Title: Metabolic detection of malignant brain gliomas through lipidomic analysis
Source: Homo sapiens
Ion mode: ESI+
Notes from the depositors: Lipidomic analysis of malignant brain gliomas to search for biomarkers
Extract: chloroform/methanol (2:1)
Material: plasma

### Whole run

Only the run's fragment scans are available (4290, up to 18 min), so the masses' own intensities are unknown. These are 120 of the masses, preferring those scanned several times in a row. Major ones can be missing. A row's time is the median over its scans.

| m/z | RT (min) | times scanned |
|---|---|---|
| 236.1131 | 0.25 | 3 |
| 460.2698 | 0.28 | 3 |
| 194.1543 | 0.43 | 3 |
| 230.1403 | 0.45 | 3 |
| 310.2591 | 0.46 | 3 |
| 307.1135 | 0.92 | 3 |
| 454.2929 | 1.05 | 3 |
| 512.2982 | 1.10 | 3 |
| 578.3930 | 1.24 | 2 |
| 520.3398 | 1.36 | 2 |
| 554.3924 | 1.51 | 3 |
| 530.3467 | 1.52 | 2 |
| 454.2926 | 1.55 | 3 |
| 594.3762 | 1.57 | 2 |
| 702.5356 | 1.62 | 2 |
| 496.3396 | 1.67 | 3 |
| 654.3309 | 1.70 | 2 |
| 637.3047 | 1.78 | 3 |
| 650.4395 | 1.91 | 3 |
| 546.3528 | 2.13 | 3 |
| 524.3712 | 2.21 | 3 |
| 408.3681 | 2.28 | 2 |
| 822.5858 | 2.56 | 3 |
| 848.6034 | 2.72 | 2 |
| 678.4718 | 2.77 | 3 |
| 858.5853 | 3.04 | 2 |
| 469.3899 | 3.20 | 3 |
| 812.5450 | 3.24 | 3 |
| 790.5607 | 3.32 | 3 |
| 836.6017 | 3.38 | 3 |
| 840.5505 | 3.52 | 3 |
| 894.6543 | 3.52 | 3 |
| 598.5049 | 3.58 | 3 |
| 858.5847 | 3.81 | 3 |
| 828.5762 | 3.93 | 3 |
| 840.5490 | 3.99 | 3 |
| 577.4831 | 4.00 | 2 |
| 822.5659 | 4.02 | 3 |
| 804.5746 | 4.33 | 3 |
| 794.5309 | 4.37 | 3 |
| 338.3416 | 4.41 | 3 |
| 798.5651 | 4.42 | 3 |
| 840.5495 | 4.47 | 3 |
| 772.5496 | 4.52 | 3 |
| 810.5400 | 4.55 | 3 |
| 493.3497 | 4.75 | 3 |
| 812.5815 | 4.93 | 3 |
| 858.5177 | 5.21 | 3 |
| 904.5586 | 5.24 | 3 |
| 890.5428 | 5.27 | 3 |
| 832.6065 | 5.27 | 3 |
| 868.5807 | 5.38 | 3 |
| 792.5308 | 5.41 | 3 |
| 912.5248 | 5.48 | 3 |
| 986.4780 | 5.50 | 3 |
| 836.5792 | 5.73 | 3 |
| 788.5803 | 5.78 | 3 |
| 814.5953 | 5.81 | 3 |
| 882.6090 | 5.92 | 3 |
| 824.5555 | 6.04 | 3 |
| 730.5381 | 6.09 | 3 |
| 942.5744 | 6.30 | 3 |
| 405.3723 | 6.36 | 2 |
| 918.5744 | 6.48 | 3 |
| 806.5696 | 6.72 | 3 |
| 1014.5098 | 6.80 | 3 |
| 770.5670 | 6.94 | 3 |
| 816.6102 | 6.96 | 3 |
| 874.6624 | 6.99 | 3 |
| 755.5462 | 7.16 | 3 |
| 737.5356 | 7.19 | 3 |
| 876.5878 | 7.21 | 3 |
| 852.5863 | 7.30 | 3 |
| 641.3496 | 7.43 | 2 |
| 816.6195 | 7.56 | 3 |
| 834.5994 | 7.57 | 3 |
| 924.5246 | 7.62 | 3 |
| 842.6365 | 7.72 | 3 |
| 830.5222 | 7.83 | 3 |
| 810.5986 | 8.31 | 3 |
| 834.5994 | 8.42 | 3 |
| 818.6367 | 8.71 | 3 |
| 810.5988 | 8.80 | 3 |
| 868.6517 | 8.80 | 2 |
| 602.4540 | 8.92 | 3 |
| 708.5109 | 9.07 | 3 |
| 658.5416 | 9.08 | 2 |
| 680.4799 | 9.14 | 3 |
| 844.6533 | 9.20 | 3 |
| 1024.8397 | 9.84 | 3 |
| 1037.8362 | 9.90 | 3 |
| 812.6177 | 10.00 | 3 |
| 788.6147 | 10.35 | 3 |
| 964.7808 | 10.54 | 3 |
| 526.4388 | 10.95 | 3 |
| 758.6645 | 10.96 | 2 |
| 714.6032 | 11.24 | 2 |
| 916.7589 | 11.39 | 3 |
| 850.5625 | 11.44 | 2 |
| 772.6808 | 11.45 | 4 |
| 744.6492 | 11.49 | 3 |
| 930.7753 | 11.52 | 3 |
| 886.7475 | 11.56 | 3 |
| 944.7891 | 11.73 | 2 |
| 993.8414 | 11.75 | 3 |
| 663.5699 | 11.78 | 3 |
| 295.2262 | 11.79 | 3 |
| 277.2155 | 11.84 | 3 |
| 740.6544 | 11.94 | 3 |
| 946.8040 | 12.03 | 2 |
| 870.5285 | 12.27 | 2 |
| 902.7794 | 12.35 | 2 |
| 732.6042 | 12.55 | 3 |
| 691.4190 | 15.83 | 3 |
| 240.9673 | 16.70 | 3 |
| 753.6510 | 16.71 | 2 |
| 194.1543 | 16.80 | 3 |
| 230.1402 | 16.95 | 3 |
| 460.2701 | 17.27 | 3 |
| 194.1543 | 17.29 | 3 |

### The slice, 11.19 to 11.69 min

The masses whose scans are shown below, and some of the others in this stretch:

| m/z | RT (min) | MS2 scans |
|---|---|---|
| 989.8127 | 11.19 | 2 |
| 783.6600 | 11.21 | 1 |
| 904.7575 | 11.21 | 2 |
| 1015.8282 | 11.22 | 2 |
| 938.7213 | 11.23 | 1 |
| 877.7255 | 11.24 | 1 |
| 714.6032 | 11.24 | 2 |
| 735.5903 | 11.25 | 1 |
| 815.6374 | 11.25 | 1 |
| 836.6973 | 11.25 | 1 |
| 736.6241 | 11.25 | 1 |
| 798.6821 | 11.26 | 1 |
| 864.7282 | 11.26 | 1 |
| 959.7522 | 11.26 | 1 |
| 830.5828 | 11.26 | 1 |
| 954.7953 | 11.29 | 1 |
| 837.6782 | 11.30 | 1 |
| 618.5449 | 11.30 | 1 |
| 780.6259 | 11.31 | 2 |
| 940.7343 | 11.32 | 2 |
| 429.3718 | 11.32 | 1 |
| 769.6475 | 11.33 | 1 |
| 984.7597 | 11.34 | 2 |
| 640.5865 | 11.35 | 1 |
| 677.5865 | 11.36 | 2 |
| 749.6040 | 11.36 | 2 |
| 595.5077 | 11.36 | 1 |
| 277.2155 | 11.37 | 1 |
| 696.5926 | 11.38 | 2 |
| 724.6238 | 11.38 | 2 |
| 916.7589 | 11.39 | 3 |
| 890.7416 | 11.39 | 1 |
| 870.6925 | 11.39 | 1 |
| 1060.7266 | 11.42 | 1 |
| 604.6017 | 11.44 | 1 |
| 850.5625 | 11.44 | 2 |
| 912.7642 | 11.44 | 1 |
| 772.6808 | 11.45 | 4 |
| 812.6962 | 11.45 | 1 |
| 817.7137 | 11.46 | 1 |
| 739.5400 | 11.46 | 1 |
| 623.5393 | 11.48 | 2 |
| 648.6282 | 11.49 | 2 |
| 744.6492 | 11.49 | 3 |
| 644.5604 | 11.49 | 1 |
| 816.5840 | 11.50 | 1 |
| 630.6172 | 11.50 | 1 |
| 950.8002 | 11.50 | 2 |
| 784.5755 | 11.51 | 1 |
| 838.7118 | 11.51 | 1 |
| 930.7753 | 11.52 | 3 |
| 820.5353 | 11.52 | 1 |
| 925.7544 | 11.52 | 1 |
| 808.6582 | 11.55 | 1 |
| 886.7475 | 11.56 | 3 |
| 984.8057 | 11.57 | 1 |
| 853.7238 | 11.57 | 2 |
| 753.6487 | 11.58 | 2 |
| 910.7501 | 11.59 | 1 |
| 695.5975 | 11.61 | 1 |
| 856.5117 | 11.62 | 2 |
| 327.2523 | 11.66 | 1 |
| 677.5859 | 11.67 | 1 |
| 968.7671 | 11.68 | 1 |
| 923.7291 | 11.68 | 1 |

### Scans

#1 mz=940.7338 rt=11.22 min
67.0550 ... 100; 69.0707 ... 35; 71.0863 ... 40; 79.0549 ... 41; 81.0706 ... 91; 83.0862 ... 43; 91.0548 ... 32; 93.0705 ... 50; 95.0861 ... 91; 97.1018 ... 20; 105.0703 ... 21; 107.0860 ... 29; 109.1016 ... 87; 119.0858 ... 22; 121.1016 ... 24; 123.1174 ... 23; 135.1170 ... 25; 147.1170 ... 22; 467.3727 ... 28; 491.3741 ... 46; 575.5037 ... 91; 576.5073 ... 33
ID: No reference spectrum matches. Formula: undetermined. Low-mass fragments fit 109.1016 C8H13+, 95.0861 C7H11+, 93.0705 C7H9+, 81.0706 C6H9+, 67.0550 C5H7+.

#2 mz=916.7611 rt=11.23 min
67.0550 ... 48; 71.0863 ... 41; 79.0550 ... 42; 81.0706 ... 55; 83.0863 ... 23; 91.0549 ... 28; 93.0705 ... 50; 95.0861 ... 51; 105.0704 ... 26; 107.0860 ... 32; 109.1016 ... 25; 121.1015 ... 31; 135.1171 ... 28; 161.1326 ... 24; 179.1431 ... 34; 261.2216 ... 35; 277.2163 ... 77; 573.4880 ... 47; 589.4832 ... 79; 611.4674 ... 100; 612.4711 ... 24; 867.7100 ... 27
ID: Ion formula C56H102NO8+; adduct and structure open.

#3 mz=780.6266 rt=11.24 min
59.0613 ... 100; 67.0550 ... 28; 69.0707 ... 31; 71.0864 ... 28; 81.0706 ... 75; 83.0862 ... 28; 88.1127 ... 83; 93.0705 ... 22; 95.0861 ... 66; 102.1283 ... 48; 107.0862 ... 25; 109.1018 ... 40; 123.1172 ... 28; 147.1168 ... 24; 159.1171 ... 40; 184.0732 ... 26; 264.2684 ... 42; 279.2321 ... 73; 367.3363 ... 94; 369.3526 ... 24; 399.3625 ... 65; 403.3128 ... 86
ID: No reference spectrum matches. Formula: undetermined. Low-mass fragments fit 102.1283 C6H16N+, 95.0861 C7H11+, 88.1127 C5H14N+, 81.0706 C6H9+, 59.0613 C2H7N2+.

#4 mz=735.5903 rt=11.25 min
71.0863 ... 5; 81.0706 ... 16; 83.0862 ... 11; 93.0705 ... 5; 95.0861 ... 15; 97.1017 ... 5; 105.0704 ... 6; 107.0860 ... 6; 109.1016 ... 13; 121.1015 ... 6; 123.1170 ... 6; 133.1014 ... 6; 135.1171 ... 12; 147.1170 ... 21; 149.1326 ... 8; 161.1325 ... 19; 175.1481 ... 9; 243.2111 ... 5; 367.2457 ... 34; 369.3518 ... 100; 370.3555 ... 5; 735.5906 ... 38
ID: Ion formula probably C46H80NaO5+. Another ion of the same compound would help confirm this.

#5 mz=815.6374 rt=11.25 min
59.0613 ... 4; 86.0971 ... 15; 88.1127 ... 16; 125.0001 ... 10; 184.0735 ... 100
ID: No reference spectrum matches. Formula: undetermined. Low-mass fragments fit 88.1127 C5H14N+, 86.0971 C5H12N+.

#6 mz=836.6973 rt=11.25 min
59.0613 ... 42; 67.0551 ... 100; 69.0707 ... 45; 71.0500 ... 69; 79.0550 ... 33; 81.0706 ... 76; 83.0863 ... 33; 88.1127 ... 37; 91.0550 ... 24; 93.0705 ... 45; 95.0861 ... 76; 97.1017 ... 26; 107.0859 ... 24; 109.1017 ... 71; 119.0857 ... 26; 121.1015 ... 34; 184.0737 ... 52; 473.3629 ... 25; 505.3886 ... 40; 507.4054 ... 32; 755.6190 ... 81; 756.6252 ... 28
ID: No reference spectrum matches. Formula: undetermined. Low-mass fragments fit 109.1017 C8H13+, 95.0861 C7H11+, 81.0706 C6H9+, 71.0500 C4H7O+, 67.0551 C5H7+.

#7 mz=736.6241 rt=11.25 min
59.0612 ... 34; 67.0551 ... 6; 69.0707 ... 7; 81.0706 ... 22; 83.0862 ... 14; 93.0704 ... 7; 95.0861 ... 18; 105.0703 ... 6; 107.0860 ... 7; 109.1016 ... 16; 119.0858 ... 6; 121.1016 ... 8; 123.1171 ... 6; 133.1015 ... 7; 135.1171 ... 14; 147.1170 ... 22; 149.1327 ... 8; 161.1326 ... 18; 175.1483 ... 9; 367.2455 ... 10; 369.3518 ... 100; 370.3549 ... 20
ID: Fragment formulas: 369.3518 C27H45+, 147.1170 C11H15+, 81.0706 C6H9+. Likely formula C48H78O4 ([M+NH4]+, ion C48H82NO4+).

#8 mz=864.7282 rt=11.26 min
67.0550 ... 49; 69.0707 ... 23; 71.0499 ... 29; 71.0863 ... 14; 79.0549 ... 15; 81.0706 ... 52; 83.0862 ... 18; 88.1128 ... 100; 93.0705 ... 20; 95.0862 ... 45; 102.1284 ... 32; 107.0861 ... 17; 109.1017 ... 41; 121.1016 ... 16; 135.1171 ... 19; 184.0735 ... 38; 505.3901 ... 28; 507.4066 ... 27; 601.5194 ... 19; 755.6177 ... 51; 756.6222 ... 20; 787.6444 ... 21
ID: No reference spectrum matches. Formula: undetermined. Low-mass fragments fit 109.1017 C8H13+, 95.0862 C7H11+, 88.1128 C5H14N+, 81.0706 C6H9+, 67.0550 C5H7+.

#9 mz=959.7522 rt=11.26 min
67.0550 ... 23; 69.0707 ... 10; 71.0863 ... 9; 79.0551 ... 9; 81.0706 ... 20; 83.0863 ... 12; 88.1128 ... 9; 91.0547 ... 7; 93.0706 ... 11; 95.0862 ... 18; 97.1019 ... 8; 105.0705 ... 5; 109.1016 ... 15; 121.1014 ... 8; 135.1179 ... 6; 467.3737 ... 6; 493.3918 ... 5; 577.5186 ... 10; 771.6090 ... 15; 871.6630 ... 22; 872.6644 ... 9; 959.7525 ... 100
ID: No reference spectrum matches. Formula: undetermined. Low-mass fragments fit 109.1016 C8H13+, 95.0862 C7H11+, 83.0863 C6H11+, 81.0706 C6H9+, 67.0550 C5H7+.

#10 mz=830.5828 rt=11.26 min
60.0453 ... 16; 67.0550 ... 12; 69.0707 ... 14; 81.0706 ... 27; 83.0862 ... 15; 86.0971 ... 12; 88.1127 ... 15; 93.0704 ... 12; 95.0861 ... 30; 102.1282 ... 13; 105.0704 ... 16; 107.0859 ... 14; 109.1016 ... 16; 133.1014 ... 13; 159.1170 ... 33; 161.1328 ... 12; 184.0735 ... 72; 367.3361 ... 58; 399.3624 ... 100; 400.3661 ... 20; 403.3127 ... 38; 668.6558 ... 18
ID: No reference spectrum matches. Formula: undetermined. Low-mass fragments fit 159.1170 C12H15+, 109.1016 C8H13+, 95.0861 C7H11+, 81.0706 C6H9+, 60.0453 C2H6NO+.

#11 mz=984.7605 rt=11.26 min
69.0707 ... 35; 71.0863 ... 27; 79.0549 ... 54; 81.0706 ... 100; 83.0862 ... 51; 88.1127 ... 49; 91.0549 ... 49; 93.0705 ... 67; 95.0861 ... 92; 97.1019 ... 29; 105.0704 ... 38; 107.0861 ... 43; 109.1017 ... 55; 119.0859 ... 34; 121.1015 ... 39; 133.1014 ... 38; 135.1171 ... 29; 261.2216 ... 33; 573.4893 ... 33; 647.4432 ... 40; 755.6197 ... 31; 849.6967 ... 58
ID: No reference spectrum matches. Formula: undetermined. Low-mass fragments fit 109.1017 C8H13+, 95.0861 C7H11+, 93.0705 C7H9+, 81.0706 C6H9+, 79.0549 C6H7+.

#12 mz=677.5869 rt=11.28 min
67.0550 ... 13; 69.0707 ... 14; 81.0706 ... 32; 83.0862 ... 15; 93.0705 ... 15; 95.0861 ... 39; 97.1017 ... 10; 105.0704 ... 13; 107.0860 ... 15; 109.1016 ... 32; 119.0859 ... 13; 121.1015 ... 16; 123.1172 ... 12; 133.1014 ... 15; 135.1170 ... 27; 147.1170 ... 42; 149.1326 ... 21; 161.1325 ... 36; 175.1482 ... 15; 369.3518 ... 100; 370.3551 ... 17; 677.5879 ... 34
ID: Ion formula probably C46H77O3+.
Possible structures for C46H76O3 [M+H]+ (probability):
CCCCCCc1oc(CCCCCCC(=O)OC2CCC3(C)C(=CCC4C3CCC3(C)C(C(C)CCCC(C)C)CCC43)C2)c(C)c1C, p=0.11
CCCCc1oc(CCCCCCCCC(=O)OC2CCC3(C)C(=CCC4C3CCC3(C)C(C(C)CCCC(C)C)CCC43)C2)c(C)c1C, p=0.05
something else, p=0.84

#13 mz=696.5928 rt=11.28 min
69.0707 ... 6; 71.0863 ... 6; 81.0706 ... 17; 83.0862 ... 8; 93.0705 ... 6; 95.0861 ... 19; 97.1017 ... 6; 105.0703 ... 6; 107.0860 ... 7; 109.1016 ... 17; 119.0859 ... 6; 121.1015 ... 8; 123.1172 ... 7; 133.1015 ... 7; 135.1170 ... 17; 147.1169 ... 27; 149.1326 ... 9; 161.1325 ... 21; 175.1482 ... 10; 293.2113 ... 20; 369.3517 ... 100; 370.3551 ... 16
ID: Peaks explained: 369.3517 C27H45+, 293.2113 C18H29O3+, 161.1325 C12H17+, 147.1169 C11H15+. Likely formula C45H74O4 ([M+NH4]+, ion C45H78NO4+).

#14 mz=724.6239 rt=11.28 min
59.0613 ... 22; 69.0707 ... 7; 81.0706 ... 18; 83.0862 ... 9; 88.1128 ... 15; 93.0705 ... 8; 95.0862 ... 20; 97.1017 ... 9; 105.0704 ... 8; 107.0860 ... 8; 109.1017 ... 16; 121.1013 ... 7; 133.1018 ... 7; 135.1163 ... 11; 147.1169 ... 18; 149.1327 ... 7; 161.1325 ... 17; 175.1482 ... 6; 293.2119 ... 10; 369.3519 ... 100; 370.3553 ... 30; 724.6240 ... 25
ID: Fragments: 369.3519 C27H45+, 95.0862 C7H11+. Likely formula C47H78O4 ([M+NH4]+, ion C47H82NO4+).

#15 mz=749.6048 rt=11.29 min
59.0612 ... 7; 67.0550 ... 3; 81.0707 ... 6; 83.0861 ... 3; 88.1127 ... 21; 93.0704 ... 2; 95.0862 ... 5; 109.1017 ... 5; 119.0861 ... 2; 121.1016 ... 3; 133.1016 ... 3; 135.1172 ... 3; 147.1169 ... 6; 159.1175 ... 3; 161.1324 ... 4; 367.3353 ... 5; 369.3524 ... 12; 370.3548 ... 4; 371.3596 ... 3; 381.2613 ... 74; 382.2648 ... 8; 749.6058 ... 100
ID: Likely formula C47H82O5 ([M+Na]+, ion C47H82NaO5+). Another ion of the same compound would help confirm this.

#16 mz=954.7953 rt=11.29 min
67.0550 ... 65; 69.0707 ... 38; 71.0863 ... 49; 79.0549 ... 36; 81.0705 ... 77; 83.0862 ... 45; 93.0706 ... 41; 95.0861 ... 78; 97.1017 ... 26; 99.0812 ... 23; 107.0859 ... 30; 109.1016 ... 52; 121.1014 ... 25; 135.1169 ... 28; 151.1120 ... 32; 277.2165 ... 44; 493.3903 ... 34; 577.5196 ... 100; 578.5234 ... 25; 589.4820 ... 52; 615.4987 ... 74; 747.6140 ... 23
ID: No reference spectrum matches. Formula: undetermined. Low-mass fragments fit 109.1016 C8H13+, 95.0861 C7H11+, 81.0705 C6H9+, 71.0863 C5H11+, 67.0550 C5H7+.

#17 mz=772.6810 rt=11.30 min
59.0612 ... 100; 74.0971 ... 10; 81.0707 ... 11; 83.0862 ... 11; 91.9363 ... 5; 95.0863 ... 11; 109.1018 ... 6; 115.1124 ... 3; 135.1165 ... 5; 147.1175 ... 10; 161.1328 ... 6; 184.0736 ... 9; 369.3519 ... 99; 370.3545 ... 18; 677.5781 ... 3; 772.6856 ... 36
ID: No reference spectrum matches. Formula: undetermined. Low-mass fragments fit 147.1175 C11H15+, 95.0863 C7H11+, 83.0862 C6H11+, 81.0707 C6H9+, 59.0612 C2H7N2+.

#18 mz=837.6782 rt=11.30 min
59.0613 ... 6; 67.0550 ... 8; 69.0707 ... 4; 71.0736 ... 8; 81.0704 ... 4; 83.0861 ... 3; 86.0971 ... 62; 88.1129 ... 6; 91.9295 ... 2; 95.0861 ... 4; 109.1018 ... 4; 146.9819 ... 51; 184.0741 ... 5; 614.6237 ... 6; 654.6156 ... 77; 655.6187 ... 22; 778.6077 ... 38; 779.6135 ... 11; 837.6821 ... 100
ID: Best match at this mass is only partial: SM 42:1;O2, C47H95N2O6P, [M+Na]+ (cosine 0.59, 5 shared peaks). Formula: undetermined. Mass differences fit C3H9N to 778.6077. Low-mass fragments fit 88.1129 C5H14N+, 86.0971 C5H12N+, 81.0704 C6H9+, 67.0550 C5H7+, 59.0613 C2H7N2+.

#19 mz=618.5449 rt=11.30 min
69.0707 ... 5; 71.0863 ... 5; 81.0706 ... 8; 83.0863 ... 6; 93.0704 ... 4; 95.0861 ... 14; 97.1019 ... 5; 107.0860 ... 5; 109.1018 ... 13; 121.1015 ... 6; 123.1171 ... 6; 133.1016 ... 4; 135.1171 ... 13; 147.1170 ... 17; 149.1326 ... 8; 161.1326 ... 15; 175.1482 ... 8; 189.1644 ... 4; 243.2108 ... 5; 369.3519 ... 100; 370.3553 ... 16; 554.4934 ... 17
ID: Fragment formulas: 369.3519 C27H45+, 147.1170 C11H15+. Ion formula probably C39H72NO4+.

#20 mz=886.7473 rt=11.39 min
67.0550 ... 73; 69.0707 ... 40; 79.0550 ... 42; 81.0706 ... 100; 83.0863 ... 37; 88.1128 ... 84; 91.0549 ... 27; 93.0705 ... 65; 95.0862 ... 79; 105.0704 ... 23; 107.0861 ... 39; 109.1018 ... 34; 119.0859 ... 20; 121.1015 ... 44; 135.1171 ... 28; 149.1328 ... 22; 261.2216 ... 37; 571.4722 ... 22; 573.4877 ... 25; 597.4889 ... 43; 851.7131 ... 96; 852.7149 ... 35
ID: Assigned ions: 851.7131 C55H95O6+, 95.0862 C7H11+, 81.0706 C6H9+. Ion formula C55H100NO7+; adduct and structure open.

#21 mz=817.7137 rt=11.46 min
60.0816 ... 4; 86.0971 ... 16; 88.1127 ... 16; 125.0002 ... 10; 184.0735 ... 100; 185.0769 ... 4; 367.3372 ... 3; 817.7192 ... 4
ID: Peaks explained: 125.0002 C2H6O4P+, 88.1127 C5H14N+, 86.0971 C5H12N+. Lipid: SM 42:0;O2 (C47H97N2O6P, [M+H]+). Only the total of carbons and double bonds is known.

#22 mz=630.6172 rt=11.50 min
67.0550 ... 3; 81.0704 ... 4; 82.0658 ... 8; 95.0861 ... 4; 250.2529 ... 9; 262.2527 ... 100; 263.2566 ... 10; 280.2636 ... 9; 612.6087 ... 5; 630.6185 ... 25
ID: Peaks explained: 612.6087 C42H78NO+, 280.2636 C18H34NO+, 262.2527 C18H32N+, 250.2529 C17H32N+, 82.0658 C5H8N+, 81.0704 C6H9+. Ion formula C42H80NO2+; adduct and structure open. Class: Fatty Acyls.

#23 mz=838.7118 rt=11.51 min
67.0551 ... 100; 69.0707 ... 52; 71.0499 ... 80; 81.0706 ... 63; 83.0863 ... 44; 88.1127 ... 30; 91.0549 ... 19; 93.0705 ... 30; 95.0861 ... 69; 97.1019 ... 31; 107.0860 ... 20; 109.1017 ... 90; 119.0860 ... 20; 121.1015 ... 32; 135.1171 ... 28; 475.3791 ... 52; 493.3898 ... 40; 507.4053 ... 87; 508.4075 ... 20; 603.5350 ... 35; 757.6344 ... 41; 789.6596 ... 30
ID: Assigned product ions: 507.4053 C31H55O5+, 109.1017 C8H13+, 67.0551 C5H7+. Ion formula C50H96NO8+; adduct and structure open.

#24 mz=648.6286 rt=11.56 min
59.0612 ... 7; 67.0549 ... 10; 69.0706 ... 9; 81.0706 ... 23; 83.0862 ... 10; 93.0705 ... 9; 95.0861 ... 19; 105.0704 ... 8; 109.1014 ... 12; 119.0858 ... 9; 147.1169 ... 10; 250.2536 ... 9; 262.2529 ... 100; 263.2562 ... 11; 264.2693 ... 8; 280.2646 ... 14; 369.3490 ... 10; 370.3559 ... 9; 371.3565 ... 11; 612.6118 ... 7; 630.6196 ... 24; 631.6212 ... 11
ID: Assigned ions: 630.6196 C42H80NO2+, 262.2529 C18H32N+, 95.0861 C7H11+, 81.0706 C6H9+. Likely formula C42H81NO3 ([M+H]+, ion C42H82NO3+).

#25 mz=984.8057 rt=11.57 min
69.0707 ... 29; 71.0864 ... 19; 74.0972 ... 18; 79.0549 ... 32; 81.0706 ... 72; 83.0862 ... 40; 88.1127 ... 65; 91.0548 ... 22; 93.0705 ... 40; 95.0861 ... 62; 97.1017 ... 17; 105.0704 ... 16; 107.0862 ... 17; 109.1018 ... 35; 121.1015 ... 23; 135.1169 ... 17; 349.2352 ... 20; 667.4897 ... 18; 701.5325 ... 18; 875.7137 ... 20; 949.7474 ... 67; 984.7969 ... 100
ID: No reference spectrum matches. Formula: undetermined. Low-mass fragments fit 95.0861 C7H11+, 93.0705 C7H9+, 88.1127 C5H14N+, 83.0862 C6H11+, 81.0706 C6H9+.

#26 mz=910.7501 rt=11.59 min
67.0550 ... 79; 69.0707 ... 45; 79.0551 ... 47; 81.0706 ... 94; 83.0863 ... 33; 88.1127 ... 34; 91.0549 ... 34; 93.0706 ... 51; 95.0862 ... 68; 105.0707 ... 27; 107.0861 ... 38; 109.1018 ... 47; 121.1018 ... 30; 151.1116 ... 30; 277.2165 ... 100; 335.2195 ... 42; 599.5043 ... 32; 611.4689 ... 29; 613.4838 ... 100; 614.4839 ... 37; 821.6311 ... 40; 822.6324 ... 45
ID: Ion formula C57H100NO7+; adduct and structure open.

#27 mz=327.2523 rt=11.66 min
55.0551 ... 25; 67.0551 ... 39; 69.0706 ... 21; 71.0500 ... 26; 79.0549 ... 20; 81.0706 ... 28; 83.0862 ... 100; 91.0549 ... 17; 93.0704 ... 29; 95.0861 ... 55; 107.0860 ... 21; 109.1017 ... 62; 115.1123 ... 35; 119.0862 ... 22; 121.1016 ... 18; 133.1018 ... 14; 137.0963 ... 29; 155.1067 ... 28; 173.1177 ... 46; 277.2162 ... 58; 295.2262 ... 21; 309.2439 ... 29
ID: Assigned product ions: 109.1017 C8H13+, 83.0862 C6H11+. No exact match. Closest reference: FA 18:1;O methyl ester ([M+H-H2O]+ 295.2632), shifted by +31.9898 (+O2). Ion formula C19H35O4+. The link is tentative.

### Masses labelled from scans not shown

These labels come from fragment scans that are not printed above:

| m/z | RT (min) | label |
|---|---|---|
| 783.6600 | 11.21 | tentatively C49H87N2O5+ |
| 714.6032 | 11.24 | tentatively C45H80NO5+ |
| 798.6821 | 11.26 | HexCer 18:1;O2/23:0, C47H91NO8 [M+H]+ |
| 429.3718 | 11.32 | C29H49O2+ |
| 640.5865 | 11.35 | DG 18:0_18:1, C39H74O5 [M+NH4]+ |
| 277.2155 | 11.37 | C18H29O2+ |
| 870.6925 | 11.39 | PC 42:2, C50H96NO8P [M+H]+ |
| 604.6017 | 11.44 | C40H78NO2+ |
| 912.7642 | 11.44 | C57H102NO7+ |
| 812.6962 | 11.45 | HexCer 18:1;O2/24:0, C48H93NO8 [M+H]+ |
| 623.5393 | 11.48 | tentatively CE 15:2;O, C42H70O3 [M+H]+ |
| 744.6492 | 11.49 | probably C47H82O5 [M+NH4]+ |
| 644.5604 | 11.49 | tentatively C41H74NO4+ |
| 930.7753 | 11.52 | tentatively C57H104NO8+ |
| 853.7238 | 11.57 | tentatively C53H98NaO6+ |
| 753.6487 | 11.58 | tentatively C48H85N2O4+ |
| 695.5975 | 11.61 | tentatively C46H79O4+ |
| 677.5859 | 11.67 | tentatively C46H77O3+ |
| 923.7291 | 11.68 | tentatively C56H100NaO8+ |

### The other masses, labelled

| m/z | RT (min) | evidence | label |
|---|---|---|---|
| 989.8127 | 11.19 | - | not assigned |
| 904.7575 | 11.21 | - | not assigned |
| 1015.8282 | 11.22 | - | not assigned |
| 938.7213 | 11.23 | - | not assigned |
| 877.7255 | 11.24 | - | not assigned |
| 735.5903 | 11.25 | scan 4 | tentatively C46H80NaO5+ |
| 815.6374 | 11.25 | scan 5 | not assigned |
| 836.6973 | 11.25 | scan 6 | not assigned |
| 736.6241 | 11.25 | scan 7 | probably C48H78O4 [M+NH4]+ |
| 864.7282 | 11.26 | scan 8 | not assigned |
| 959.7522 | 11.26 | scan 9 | not assigned |
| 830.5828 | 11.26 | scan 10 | not assigned |
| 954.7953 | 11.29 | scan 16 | not assigned |
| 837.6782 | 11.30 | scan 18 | not assigned |
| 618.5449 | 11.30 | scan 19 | tentatively C39H72NO4+ |
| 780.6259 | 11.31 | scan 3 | not assigned |
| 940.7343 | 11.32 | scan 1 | not assigned |
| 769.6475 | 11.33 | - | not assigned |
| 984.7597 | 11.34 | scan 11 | not assigned |
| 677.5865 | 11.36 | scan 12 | tentatively C46H77O3+ |
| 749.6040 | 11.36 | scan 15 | probably C47H82O5 [M+Na]+ |
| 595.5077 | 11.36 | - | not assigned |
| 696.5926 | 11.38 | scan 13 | probably C45H74O4 [M+NH4]+ |
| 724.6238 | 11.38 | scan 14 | probably C47H78O4 [M+NH4]+ |
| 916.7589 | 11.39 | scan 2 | C56H102NO8+ |
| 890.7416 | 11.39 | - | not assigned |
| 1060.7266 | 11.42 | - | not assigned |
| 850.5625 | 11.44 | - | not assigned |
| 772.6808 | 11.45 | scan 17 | not assigned |
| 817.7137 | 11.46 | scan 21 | SM 42:0;O2, C47H97N2O6P [M+H]+ |
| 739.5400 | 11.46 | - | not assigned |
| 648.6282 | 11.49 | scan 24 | probably C42H81NO3 [M+H]+ |
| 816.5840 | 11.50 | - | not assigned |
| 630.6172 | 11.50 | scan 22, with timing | probably [M+H-H2O]+ of the molecule that gives 648.6282 (C42H81NO3) |
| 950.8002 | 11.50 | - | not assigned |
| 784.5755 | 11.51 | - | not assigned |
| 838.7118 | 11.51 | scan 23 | C50H96NO8+ |
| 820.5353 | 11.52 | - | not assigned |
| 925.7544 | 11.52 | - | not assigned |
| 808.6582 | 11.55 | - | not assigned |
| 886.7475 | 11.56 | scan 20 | C55H100NO7+ |
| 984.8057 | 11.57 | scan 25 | not assigned |
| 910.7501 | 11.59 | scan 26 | C57H100NO7+ |
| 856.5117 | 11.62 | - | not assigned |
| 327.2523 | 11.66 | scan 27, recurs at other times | C19H35O4+ (perhaps background, or a peak's tail) |
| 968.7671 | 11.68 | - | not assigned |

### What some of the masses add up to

- At 11.49 min, 2 masses probably come from one molecule, C42H81NO3: 648.6282 [M+H]+ and 630.6172 [M+H-H2O]+.